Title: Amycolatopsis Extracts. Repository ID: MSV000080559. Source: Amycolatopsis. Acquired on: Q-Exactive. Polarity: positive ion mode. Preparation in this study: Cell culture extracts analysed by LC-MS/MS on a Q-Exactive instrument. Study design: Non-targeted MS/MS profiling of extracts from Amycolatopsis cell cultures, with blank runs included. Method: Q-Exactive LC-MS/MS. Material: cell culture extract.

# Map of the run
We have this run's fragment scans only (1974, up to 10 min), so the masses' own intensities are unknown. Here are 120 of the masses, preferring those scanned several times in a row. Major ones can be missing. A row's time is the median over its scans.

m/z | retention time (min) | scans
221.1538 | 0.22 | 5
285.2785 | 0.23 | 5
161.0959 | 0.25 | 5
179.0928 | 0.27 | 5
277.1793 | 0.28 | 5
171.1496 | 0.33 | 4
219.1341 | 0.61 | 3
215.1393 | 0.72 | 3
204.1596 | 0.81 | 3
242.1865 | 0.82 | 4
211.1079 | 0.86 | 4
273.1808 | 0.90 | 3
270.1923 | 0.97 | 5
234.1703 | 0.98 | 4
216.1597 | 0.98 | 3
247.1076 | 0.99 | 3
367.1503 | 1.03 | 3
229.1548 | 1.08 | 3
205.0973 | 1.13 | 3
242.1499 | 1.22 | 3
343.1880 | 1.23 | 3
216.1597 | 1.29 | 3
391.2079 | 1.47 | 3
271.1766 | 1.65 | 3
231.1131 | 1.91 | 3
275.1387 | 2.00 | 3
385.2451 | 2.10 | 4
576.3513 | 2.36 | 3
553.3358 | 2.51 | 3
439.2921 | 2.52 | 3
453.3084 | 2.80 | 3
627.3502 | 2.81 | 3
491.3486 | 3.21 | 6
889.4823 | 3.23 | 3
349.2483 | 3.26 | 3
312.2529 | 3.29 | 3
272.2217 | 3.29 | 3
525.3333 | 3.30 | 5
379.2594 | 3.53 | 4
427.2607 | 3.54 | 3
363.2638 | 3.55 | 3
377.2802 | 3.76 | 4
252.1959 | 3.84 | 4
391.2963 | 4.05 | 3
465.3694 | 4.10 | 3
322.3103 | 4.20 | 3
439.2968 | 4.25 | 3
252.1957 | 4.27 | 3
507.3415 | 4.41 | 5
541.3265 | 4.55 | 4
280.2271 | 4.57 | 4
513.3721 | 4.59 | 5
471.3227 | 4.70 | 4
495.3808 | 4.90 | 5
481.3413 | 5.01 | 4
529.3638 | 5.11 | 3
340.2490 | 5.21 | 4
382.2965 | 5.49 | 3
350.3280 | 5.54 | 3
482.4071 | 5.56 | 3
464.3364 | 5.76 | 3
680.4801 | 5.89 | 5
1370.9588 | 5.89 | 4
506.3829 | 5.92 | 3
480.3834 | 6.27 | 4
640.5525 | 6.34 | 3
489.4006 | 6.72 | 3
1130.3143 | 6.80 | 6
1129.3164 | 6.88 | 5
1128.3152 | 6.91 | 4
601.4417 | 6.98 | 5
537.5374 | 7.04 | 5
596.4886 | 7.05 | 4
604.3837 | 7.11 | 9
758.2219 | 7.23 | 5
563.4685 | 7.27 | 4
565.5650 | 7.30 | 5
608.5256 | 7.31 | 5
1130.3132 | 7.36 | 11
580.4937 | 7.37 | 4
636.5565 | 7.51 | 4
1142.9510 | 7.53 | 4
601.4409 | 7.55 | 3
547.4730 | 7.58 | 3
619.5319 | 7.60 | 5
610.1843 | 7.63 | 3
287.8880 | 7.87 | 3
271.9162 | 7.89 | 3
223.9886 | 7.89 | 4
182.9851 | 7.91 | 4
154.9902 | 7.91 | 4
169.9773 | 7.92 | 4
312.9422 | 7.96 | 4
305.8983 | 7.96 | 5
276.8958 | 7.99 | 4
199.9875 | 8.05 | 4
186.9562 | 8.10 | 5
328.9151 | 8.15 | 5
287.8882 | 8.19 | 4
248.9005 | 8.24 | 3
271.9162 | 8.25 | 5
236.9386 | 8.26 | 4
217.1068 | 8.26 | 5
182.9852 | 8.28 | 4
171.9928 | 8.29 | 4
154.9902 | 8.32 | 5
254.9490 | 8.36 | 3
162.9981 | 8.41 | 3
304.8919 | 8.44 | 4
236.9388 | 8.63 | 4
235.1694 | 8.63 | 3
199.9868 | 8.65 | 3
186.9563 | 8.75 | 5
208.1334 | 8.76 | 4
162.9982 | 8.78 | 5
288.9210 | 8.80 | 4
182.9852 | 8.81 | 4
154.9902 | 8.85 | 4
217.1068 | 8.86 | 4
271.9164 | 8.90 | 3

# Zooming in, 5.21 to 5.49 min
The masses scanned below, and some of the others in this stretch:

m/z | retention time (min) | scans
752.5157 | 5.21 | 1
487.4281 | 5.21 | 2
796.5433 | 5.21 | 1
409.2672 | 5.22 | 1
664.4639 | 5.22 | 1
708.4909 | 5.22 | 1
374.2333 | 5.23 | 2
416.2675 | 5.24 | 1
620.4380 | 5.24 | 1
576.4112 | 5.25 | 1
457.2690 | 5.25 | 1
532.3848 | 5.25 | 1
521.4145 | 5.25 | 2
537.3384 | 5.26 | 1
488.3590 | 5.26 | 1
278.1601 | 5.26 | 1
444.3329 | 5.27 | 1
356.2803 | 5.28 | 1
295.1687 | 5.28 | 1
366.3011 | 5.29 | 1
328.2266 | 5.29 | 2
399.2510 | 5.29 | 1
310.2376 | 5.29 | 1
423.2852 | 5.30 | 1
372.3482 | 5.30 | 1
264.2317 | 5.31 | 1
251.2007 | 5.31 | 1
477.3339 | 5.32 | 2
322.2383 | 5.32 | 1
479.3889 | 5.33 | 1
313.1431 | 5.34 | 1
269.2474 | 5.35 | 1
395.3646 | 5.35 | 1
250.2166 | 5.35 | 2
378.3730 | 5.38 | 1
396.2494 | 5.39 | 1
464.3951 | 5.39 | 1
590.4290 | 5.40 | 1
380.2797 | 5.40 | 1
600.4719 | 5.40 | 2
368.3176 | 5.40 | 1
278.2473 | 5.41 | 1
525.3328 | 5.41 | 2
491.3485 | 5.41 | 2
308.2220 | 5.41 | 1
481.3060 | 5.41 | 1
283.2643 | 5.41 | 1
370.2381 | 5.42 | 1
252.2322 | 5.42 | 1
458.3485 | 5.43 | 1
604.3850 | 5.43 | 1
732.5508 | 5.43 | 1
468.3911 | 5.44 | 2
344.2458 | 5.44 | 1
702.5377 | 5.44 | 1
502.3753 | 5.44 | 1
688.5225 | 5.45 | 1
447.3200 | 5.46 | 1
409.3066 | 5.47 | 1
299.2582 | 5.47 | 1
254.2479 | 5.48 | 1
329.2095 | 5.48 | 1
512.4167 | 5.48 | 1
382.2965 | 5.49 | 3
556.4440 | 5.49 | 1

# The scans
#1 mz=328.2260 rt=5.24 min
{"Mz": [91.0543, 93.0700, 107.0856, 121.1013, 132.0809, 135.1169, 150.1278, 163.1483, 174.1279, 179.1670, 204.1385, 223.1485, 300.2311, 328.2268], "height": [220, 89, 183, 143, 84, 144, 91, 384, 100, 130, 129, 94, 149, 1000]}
Losses from the precursor: CO to 300.2311. Candidate ion formulas, none certain: C21H30NO2+, score 0.63. The first would be C21H29NO2 as [M+H]+. Assuming C21H30NO2+: assigned ions: 300.2311 C20H30NO+, 223.1485 C17H19+, 204.1385 C13H18NO+, 174.1279 C12H16N+, 163.1483 C12H19+, 150.1278 C10H16N+, 135.1169 C10H15+, 132.0809 C9H10N+, 121.1013 C9H13+, 107.0856 C8H11+, 93.0700 C7H9+, 91.0543 C7H7+.

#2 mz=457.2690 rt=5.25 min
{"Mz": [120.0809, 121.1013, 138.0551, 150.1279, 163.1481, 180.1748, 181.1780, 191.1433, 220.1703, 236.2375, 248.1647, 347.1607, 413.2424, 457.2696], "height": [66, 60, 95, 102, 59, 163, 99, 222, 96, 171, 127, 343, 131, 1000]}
Tentative composition C26H37N2O5+.
Assigned peaks: m/z 120.0809 C8H10N+; m/z 121.1013 C9H13+; m/z 138.0551 C7H8NO2+; m/z 150.1279 C10H16N+; m/z 163.1481 C12H19+; m/z 180.1748 C12H22N+; m/z 191.1433 C13H19O+; m/z 220.1703 C14H22NO+; m/z 236.2375 C16H30N+; m/z 248.1647 C15H22NO2+; m/z 347.1607 C18H23N2O5+; m/z 413.2424 C24H33N2O4+; m/z 457.2696 C26H37N2O5+ precursor

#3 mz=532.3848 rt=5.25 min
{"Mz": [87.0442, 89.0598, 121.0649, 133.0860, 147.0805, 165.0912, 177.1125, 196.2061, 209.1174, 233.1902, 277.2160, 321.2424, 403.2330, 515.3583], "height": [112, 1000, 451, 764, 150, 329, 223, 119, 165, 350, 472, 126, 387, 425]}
[M+NH4]+ of C28H50O8, probably CC(C)(C)CC(C)(C)c1ccc(OCCOCCOCCOCCOCCOCCOCCO)cc1. Class: Benzene and substituted derivatives.
Candidates for C28H50O8 [M+NH4]+, with the chance of each: CC(C)(C)CC(C)(C)c1ccc(OCCOCCOCCOCCOCCOCCOCCO)cc1 0.74; not listed 0.26
Assigned peaks: m/z 87.0442 C4H7O2+; m/z 121.0649 C8H9O+; m/z 147.0805 C10H11O+; m/z 165.0912 C10H13O2+; m/z 196.2061 C13H26N+; m/z 209.1174 C12H17O3+; m/z 233.1902 C16H25O+ from *CCOc1ccc(C(C)(C)CC(C)(C)C)cc1; m/z 277.2160 C18H29O2+ from *CCOCCOc1ccc(C(C)(C)CC(C)(C)C)cc1; m/z 403.2330 C20H35O8+ from *c1ccc(OCCOCCOCCOCCOCCOCCOCCO)cc1; m/z 515.3583 C28H51O8+

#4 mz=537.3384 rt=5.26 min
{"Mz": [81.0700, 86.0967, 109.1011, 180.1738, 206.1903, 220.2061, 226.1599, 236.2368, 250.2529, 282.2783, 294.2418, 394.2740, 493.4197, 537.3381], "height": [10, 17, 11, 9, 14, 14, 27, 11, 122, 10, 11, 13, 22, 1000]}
Elutes with scan 3, and the two masses fit one molecule, C28H50O8, as [M+NH4]+ there and [M+Na]+ here. Going by this scan only: Low-mass fragments fit 109.1011 C8H13+, 86.0967 C5H12N+, 81.0700 C6H9+. Candidate ion formulas, none certain: C25H49N2O10+, score 0.11.

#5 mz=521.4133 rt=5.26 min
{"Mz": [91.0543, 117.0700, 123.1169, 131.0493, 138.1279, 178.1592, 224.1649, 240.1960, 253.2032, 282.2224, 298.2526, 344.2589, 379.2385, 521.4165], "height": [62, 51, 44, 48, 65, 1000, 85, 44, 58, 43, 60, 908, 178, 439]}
Low-mass fragments fit 138.1279 C9H16N+, 117.0700 C9H9+, 91.0543 C7H7+. Candidate ion formulas, none certain: C34H53N2O2+, score 0.10.

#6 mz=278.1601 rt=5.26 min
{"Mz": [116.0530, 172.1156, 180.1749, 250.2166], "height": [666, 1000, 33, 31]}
Candidate ion formulas, none certain: C13H28NOS2+, score 0.12.

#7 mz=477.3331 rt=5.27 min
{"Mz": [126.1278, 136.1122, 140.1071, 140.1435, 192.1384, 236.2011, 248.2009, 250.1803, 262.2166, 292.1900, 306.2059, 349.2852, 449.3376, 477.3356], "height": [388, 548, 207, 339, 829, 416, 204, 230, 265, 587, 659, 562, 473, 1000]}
Tentative composition C27H45N2O5+.
Assigned peaks: m/z 126.1278 C8H16N+; m/z 136.1122 C9H14N+; m/z 140.1071 C8H14NO+; m/z 140.1435 C9H18N+; m/z 192.1384 C12H18NO+; m/z 236.2011 C15H26NO+; m/z 248.2009 C16H26NO+; m/z 250.1803 C15H24NO2+; m/z 262.2166 C17H28NO+; m/z 292.1900 C17H26NO3+; m/z 306.2059 C18H28NO3+; m/z 349.2852 C21H37N2O2+; m/z 449.3376 C26H45N2O4+; m/z 477.3356 C27H45N2O5+ precursor

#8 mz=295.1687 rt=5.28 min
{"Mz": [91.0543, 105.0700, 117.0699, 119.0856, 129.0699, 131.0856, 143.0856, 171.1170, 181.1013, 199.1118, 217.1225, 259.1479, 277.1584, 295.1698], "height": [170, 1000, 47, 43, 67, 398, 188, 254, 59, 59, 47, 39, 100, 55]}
C20H23O2+; most likely C20H22O2 as [M+H]+. No structure assigned.
Assigned peaks: m/z 91.0543 C7H7+; m/z 105.0700 C8H9+; m/z 117.0699 C9H9+; m/z 119.0856 C9H11+; m/z 129.0699 C10H9+; m/z 131.0856 C10H11+; m/z 143.0856 C11H11+; m/z 171.1170 C13H15+; m/z 181.1013 C14H13+; m/z 199.1118 C14H15O+; m/z 217.1225 C14H17O2+; m/z 277.1584 C20H21O+; m/z 295.1698 C20H23O2+ precursor

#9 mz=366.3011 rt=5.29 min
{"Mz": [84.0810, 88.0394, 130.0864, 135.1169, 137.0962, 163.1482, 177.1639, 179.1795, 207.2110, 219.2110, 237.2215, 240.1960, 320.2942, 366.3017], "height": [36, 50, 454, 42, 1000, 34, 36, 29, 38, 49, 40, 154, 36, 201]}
C22H40NO3+; most likely C22H39NO3 as [M+H]+. No structure assigned.
Assigned peaks: m/z 88.0394 C3H6NO2+; m/z 130.0864 C6H12NO2+; m/z 135.1169 C10H15+; m/z 137.0962 C9H13O+; m/z 219.2110 C16H27+; m/z 237.2215 C16H29O+; m/z 240.1960 C14H26NO2+; m/z 366.3017 C22H40NO3+ precursor

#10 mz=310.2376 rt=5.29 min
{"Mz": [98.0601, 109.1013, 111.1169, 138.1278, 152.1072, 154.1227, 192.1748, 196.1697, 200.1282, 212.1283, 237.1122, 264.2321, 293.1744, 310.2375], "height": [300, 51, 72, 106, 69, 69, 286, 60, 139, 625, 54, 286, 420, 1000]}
Composition C18H32NO3+; not identified further.
Assigned peaks: m/z 98.0601 C5H8NO+; m/z 109.1013 C8H13+; m/z 111.1169 C8H15+; m/z 138.1278 C9H16N+; m/z 152.1072 C9H14NO+; m/z 154.1227 C9H16NO+; m/z 192.1748 C13H22N+; m/z 196.1697 C12H22NO+; m/z 200.1282 C10H18NO3+; m/z 212.1283 C11H18NO3+; m/z 264.2321 C17H30NO+; m/z 310.2375 C18H32NO3+ precursor

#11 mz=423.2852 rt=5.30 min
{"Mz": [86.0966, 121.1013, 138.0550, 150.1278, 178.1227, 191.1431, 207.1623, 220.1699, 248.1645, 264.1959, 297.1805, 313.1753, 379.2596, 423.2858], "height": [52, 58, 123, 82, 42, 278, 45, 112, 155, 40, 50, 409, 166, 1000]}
C23H39N2O5+; most likely C23H38N2O5 as [M+H]+. No structure assigned.
Assigned peaks: m/z 86.0966 C5H12N+; m/z 121.1013 C9H13+; m/z 138.0550 C7H8NO2+; m/z 150.1278 C10H16N+; m/z 178.1227 C11H16NO+; m/z 191.1431 C13H19O+; m/z 207.1623 C13H21NO+•; m/z 220.1699 C14H22NO+; m/z 248.1645 C15H22NO2+; m/z 264.1959 C16H26NO2+; m/z 297.1805 C15H25N2O4+; m/z 313.1753 C15H25N2O5+; m/z 379.2596 C21H35N2O4+; m/z 423.2858 C23H39N2O5+ precursor

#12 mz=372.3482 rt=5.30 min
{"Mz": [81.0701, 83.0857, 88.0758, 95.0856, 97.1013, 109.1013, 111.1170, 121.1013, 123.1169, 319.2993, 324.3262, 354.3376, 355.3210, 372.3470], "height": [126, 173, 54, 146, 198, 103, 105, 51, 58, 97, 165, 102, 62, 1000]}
Composition C22H46NO3+; not identified further.
Assigned peaks: m/z 81.0701 C6H9+; m/z 83.0857 C6H11+; m/z 88.0758 C4H10NO+; m/z 95.0856 C7H11+; m/z 97.1013 C7H13+; m/z 109.1013 C8H13+; m/z 111.1170 C8H15+; m/z 121.1013 C9H13+; m/z 123.1169 C9H15+; m/z 319.2993 C22H39O+; m/z 324.3262 C21H42NO+; m/z 354.3376 C22H44NO2+; m/z 355.3210 C22H43O3+; m/z 372.3470 C22H46NO3+ precursor

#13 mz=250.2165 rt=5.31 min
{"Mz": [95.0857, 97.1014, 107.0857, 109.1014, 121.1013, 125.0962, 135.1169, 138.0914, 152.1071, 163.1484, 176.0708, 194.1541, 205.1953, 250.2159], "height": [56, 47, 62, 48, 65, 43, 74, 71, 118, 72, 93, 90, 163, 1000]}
C16H28NO+; most likely C16H27NO as [M+H]+. No structure assigned.
Assigned peaks: m/z 95.0857 C7H11+; m/z 97.1014 C7H13+; m/z 107.0857 C8H11+; m/z 109.1014 C8H13+; m/z 121.1013 C9H13+; m/z 125.0962 C8H13O+; m/z 135.1169 C10H15+; m/z 138.0914 C8H12NO+; m/z 152.1071 C9H14NO+; m/z 163.1484 C12H19+; m/z 194.1541 C12H20NO+; m/z 205.1953 C15H25+; m/z 250.2159 C16H28NO+ precursor

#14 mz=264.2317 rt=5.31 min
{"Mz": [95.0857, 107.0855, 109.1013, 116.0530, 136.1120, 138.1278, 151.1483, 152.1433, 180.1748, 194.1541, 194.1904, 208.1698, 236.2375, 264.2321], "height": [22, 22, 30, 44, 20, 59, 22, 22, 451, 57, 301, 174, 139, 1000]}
Composition C17H30NO+; not identified further.
Assigned peaks: m/z 95.0857 C7H11+; m/z 107.0855 C8H11+; m/z 109.1013 C8H13+; m/z 136.1120 C9H14N+; m/z 138.1278 C9H16N+; m/z 151.1483 C11H19+; m/z 152.1433 C10H18N+; m/z 180.1748 C12H22N+; m/z 194.1541 C12H20NO+; m/z 194.1904 C13H24N+; m/z 208.1698 C13H22NO+; m/z 236.2375 C16H30N+; m/z 264.2321 C17H30NO+ precursor

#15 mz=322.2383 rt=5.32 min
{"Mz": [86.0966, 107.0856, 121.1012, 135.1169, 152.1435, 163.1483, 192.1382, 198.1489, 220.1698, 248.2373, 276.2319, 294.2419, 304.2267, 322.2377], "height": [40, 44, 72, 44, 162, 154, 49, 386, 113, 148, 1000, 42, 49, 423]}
Composition C19H32NO3+; not identified further.
Assigned peaks: m/z 107.0856 C8H11+; m/z 121.1012 C9H13+; m/z 135.1169 C10H15+; m/z 152.1435 C10H18N+; m/z 163.1483 C12H19+; m/z 192.1382 C12H18NO+; m/z 198.1489 C11H20NO2+; m/z 220.1698 C14H22NO+; m/z 248.2373 C17H30N+; m/z 276.2319 C18H30NO+; m/z 294.2419 C18H32NO2+; m/z 304.2267 C19H30NO2+; m/z 322.2377 C19H32NO3+ precursor

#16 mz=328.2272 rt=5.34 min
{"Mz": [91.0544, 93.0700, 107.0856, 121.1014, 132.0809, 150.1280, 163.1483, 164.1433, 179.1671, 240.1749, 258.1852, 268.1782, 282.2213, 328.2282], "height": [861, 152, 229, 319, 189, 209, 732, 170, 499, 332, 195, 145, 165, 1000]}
Composition C21H30NO2+; not identified further.
Assigned peaks: m/z 91.0544 C7H7+; m/z 93.0700 C7H9+; m/z 107.0856 C8H11+; m/z 121.1014 C9H13+; m/z 132.0809 C9H10N+; m/z 150.1280 C10H16N+; m/z 163.1483 C12H19+; m/z 164.1433 C11H18N+; m/z 240.1749 C17H22N+; m/z 258.1852 C17H24NO+; m/z 282.2213 C20H28N+; m/z 328.2282 C21H30NO2+ precursor

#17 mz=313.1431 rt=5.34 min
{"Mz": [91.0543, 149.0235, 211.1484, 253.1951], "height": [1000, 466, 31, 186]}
Benzyl butyl phthalate, CCCCOC(=O)c1ccccc1C(=O)OCc1ccccc1 or a close isomer (C19H20O4, [M+H]+). Class: Benzene and substituted derivatives.
Assigned peaks: m/z 91.0543 C7H7+; m/z 149.0235 C8H5O3+

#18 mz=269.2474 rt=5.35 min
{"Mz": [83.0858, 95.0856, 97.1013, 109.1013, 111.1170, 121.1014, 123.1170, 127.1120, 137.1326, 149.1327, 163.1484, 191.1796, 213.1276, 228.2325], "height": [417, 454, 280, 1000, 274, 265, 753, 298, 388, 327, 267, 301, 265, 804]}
Composition C17H33O2+; not identified further.
Assigned peaks: m/z 83.0858 C6H11+; m/z 95.0856 C7H11+; m/z 97.1013 C7H13+; m/z 109.1013 C8H13+; m/z 111.1170 C8H15+; m/z 121.1014 C9H13+; m/z 123.1170 C9H15+; m/z 127.1120 C8H15O+; m/z 137.1326 C10H17+; m/z 191.1796 C14H23+

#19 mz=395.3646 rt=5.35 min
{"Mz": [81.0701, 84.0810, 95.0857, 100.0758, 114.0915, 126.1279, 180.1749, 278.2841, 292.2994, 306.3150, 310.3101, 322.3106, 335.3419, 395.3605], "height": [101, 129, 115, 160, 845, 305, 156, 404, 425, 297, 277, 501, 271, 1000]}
Losses from the precursor: C2H4O2 to 335.3419. Candidate ion formulas, none certain: C24H47N2O2+, score 0.89. Assuming C24H47N2O2+: fragment formulas: 335.3419 C22H43N2+, 322.3106 C21H40NO+, 310.3101 C20H40NO+, 306.3150 C21H40N+, 292.2994 C20H38N+, 278.2841 C19H36N+, 180.1749 C12H22N+, 126.1279 C8H16N+, 114.0915 C6H12NO+, 100.0758 C5H10NO+, 95.0857 C7H11+, 84.0810 C5H10N+, 81.0701 C6H9+.

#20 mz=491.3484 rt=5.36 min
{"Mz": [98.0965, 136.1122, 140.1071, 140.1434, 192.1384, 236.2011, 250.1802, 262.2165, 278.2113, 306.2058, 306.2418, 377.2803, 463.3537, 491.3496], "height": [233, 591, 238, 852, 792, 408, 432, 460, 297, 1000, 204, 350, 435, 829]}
Tentative composition C28H47N2O5+.
Assigned peaks: m/z 98.0965 C6H12N+; m/z 136.1122 C9H14N+; m/z 140.1071 C8H14NO+; m/z 140.1434 C9H18N+; m/z 192.1384 C12H18NO+; m/z 236.2011 C15H26NO+; m/z 250.1802 C15H24NO2+; m/z 262.2165 C17H28NO+; m/z 278.2113 C17H28NO2+; m/z 306.2058 C18H28NO3+; m/z 306.2418 C19H32NO2+; m/z 377.2803 C22H37N2O3+; m/z 463.3537 C27H47N2O4+; m/z 491.3496 C28H47N2O5+ precursor

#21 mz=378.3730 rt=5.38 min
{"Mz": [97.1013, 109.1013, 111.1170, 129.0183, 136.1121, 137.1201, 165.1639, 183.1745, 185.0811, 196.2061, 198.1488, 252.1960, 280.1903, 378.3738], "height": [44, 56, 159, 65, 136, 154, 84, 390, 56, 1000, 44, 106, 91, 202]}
Tentative composition C25H48NO+.
Assigned peaks: m/z 97.1013 C7H13+; m/z 109.1013 C8H13+; m/z 111.1170 C8H15+; m/z 136.1121 C9H14N+; m/z 165.1639 C12H21+; m/z 183.1745 C12H23O+; m/z 196.2061 C13H26N+; m/z 378.3738 C25H48NO+ precursor

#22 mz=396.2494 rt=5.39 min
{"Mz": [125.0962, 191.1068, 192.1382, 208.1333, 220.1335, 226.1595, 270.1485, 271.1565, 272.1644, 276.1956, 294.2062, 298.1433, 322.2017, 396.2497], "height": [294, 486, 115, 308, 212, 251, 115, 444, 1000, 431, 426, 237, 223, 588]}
Candidate ion formulas, none certain: C20H34N3O5+, score 0.85. The first would be C20H33N3O5 as [M+H]+. Assuming C20H34N3O5+: peaks explained: 322.2017 C18H28NO4+, 294.2062 C17H28NO3+, 276.1956 C17H26NO2+, 272.1644 C17H22NO2+, 270.1485 C17H20NO2+, 220.1335 C13H18NO2+, 208.1333 C12H18NO2+, 192.1382 C12H18NO+, 191.1068 C12H15O2+, 125.0962 C8H13O+.

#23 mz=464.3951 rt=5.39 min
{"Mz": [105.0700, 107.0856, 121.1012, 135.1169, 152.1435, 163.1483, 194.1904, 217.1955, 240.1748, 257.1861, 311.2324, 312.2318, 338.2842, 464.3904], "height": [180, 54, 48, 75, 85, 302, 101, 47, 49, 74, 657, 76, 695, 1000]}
Low-mass fragments fit 163.1483 C12H19+, 152.1435 C10H18N+, 135.1169 C10H15+, 121.1012 C9H13+, 107.0856 C8H11+, 105.0700 C8H9+.

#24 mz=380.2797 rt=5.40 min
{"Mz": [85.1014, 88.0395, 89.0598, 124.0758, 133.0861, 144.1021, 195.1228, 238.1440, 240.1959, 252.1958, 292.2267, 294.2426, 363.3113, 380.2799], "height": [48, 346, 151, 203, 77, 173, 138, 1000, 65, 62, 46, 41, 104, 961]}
C22H38NO4+; most likely C22H37NO4 as [M+H]+. No structure assigned.
Assigned peaks: m/z 85.1014 C6H13+; m/z 88.0395 C3H6NO2+; m/z 124.0758 C7H10NO+; m/z 144.1021 C7H14NO2+; m/z 238.1440 C13H20NO3+; m/z 240.1959 C14H26NO2+; m/z 252.1958 C15H26NO2+; m/z 292.2267 C18H30NO2+; m/z 294.2426 C18H32NO2+; m/z 380.2799 C22H38NO4+ precursor

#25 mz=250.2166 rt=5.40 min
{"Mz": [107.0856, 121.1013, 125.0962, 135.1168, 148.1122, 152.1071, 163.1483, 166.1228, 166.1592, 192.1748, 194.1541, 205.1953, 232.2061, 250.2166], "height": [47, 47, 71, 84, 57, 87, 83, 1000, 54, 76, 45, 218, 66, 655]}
C16H28NO+; most likely C16H27NO as [M+H]+. No structure assigned.
Assigned peaks: m/z 107.0856 C8H11+; m/z 121.1013 C9H13+; m/z 125.0962 C8H13O+; m/z 135.1168 C10H15+; m/z 148.1122 C10H14N+; m/z 152.1071 C9H14NO+; m/z 163.1483 C12H19+; m/z 166.1228 C10H16NO+; m/z 166.1592 C11H20N+; m/z 192.1748 C13H22N+; m/z 194.1541 C12H20NO+; m/z 205.1953 C15H25+; m/z 232.2061 C16H26N+; m/z 250.2166 C16H28NO+ precursor

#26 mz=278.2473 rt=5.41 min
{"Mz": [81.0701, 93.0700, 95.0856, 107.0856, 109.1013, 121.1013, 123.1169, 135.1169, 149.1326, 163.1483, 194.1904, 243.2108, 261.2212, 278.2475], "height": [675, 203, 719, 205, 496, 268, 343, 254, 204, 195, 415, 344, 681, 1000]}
A weak lead: FA 18:3 amide, C18H31NO, [M+H]+.
Assigned peaks: m/z 81.0701 C6H9+; m/z 93.0700 C7H9+; m/z 95.0856 C7H11+; m/z 107.0856 C8H11+; m/z 109.1013 C8H13+; m/z 121.1013 C9H13+; m/z 123.1169 C9H15+; m/z 135.1169 C10H15+; m/z 149.1326 C11H17+; m/z 163.1483 C12H19+; m/z 194.1904 C13H24N+; m/z 243.2108 C18H27+; m/z 261.2212 C18H29O+; m/z 278.2475 C18H32NO+ precursor

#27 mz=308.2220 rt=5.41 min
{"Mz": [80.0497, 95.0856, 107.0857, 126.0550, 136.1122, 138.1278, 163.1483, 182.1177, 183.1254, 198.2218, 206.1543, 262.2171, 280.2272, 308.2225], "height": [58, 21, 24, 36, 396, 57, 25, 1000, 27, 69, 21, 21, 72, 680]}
Composition C18H30NO3+; not identified further.
Assigned peaks: m/z 80.0497 C5H6N+; m/z 136.1122 C9H14N+; m/z 138.1278 C9H16N+; m/z 182.1177 C10H16NO2+; m/z 280.2272 C17H30NO2+; m/z 308.2225 C18H30NO3+ precursor

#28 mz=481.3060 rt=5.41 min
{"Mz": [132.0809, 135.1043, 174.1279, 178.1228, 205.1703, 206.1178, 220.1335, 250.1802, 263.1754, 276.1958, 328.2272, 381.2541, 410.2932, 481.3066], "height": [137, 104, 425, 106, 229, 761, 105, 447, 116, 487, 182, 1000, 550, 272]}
Low-mass fragments fit 174.1279 C12H16N+, 132.0809 C9H10N+. Candidate ion formulas, none certain: C29H41N2O4+, score 0.28.

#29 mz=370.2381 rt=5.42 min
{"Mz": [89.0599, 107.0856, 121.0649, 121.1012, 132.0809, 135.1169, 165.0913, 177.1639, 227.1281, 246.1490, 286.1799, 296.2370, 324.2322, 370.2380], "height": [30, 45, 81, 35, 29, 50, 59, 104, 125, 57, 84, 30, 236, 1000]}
Composition C23H32NO3+; not identified further.
Assigned peaks: m/z 107.0856 C8H11+; m/z 121.0649 C8H9O+; m/z 121.1012 C9H13+; m/z 132.0809 C9H10N+; m/z 135.1169 C10H15+; m/z 165.0913 C10H13O2+; m/z 177.1639 C13H21+; m/z 246.1490 C15H20NO2+; m/z 286.1799 C18H24NO2+; m/z 296.2370 C21H30N+; m/z 324.2322 C22H30NO+; m/z 370.2380 C23H32NO3+ precursor

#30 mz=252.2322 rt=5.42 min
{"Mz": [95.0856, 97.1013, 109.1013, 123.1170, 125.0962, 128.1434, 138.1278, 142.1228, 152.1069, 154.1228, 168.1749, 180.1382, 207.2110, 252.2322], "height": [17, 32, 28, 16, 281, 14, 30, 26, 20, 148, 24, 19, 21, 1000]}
C16H30NO+; most likely C16H29NO as [M+H]+. No structure assigned.
Assigned peaks: m/z 95.0856 C7H11+; m/z 97.1013 C7H13+; m/z 109.1013 C8H13+; m/z 123.1170 C9H15+; m/z 125.0962 C8H13O+; m/z 128.1434 C8H18N+; m/z 138.1278 C9H16N+; m/z 142.1228 C8H16NO+; m/z 152.1069 C9H14NO+; m/z 154.1228 C9H16NO+; m/z 168.1749 C11H22N+; m/z 180.1382 C11H18NO+; m/z 207.2110 C15H27+; m/z 252.2322 C16H30NO+ precursor

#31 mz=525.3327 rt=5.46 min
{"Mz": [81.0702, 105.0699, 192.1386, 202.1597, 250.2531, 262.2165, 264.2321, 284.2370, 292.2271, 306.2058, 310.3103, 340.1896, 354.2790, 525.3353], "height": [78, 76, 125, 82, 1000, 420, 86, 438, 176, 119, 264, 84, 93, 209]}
Low-mass fragments fit 105.0699 C8H9+, 81.0702 C6H9+. Candidate ion formulas, none certain: C31H45N2O5+, score 0.27.

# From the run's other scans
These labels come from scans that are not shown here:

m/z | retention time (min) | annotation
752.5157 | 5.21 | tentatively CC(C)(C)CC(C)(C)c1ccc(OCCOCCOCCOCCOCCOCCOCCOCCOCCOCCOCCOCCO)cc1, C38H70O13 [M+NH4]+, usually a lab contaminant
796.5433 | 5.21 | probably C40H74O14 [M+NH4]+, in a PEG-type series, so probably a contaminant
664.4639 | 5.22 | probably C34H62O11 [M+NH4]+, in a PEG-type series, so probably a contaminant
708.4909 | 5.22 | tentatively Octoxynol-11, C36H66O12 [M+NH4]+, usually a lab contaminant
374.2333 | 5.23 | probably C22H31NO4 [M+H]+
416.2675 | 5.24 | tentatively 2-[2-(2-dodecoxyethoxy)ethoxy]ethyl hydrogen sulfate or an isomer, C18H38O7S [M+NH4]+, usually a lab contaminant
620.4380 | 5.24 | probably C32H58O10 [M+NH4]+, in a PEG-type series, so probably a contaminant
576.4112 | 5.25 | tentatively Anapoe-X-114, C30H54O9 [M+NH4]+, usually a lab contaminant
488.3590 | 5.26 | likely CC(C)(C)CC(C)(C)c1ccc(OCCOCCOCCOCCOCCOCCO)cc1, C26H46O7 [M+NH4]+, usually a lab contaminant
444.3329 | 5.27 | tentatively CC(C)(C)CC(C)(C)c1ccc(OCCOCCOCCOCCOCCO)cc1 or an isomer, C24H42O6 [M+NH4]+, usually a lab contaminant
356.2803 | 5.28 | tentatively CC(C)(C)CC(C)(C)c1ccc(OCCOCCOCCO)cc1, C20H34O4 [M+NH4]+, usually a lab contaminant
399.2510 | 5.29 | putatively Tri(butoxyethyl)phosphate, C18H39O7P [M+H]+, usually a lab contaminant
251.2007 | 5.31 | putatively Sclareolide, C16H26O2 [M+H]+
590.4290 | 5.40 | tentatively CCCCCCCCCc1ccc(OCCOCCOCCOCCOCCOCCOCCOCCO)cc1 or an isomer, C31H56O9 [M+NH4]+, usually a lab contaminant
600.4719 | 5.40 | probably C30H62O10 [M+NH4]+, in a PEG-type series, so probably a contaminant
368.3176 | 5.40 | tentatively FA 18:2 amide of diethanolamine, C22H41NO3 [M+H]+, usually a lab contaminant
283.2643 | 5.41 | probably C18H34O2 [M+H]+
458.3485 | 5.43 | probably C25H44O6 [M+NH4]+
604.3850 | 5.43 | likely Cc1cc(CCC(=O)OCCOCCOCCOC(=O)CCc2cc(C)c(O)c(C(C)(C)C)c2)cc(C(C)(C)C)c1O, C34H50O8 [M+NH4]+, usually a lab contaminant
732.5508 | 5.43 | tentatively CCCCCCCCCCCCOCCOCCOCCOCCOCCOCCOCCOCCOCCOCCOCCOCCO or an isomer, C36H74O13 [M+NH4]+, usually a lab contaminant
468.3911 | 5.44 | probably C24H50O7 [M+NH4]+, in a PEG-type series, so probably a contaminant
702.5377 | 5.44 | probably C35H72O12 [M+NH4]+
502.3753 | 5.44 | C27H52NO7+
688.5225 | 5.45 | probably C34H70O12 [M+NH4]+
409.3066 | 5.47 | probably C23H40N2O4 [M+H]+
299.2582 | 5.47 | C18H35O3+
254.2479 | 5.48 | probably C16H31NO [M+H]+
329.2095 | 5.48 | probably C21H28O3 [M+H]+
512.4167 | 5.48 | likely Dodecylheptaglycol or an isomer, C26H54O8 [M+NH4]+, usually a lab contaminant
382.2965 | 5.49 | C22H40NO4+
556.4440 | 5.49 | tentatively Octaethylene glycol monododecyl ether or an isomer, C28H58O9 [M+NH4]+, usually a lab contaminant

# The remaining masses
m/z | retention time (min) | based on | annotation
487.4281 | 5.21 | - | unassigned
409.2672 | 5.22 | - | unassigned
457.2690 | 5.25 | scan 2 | tentatively C26H37N2O5+
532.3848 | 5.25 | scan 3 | likely CC(C)(C)CC(C)(C)c1ccc(OCCOCCOCCOCCOCCOCCOCCO)cc1, C28H50O8 [M+NH4]+, usually a lab contaminant
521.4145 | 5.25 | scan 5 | unassigned
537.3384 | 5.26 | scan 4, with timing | probably [M+Na]+ of the molecule that gives 532.3848 (C28H50O8), usually a lab contaminant
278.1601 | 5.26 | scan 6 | unassigned
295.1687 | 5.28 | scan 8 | probably C20H22O2 [M+H]+
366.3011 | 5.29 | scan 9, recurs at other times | probably C22H39NO3 [M+H]+ (perhaps background, or a peak's tail)
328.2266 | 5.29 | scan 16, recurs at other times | C21H30NO2+ (perhaps background, or a peak's tail)
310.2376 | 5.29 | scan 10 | C18H32NO3+
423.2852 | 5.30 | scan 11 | probably C23H38N2O5 [M+H]+
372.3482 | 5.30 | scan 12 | C22H46NO3+
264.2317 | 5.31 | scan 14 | C17H30NO+
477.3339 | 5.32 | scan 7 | tentatively C27H45N2O5+
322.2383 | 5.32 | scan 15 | C19H32NO3+
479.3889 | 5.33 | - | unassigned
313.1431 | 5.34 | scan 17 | Benzyl butyl phthalate or an isomer, C19H20O4 [M+H]+, usually a lab contaminant
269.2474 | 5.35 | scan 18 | C17H33O2+
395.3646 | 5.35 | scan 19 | unassigned
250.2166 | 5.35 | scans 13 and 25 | probably C16H27NO [M+H]+
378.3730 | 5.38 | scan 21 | tentatively C25H48NO+
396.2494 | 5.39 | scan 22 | unassigned
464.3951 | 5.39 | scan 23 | unassigned
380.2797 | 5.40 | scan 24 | probably C22H37NO4 [M+H]+
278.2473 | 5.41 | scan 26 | tentatively FA 18:3 amide, C18H31NO [M+H]+
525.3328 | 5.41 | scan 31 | unassigned
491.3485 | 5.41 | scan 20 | tentatively C28H47N2O5+
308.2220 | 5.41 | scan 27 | C18H30NO3+
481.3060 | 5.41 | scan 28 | unassigned
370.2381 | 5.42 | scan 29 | C23H32NO3+
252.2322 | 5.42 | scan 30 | probably C16H29NO [M+H]+
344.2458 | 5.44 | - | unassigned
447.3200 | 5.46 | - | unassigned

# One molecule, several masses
- At 5.25 min, 2 masses probably come from one molecule, likely CC(C)(C)CC(C)(C)c1ccc(OCCOCCOCCOCCOCCOCCOCCO)cc1 (C28H50O8), usually a lab contaminant: 532.3848 [M+NH4]+ and 537.3384 [M+Na]+.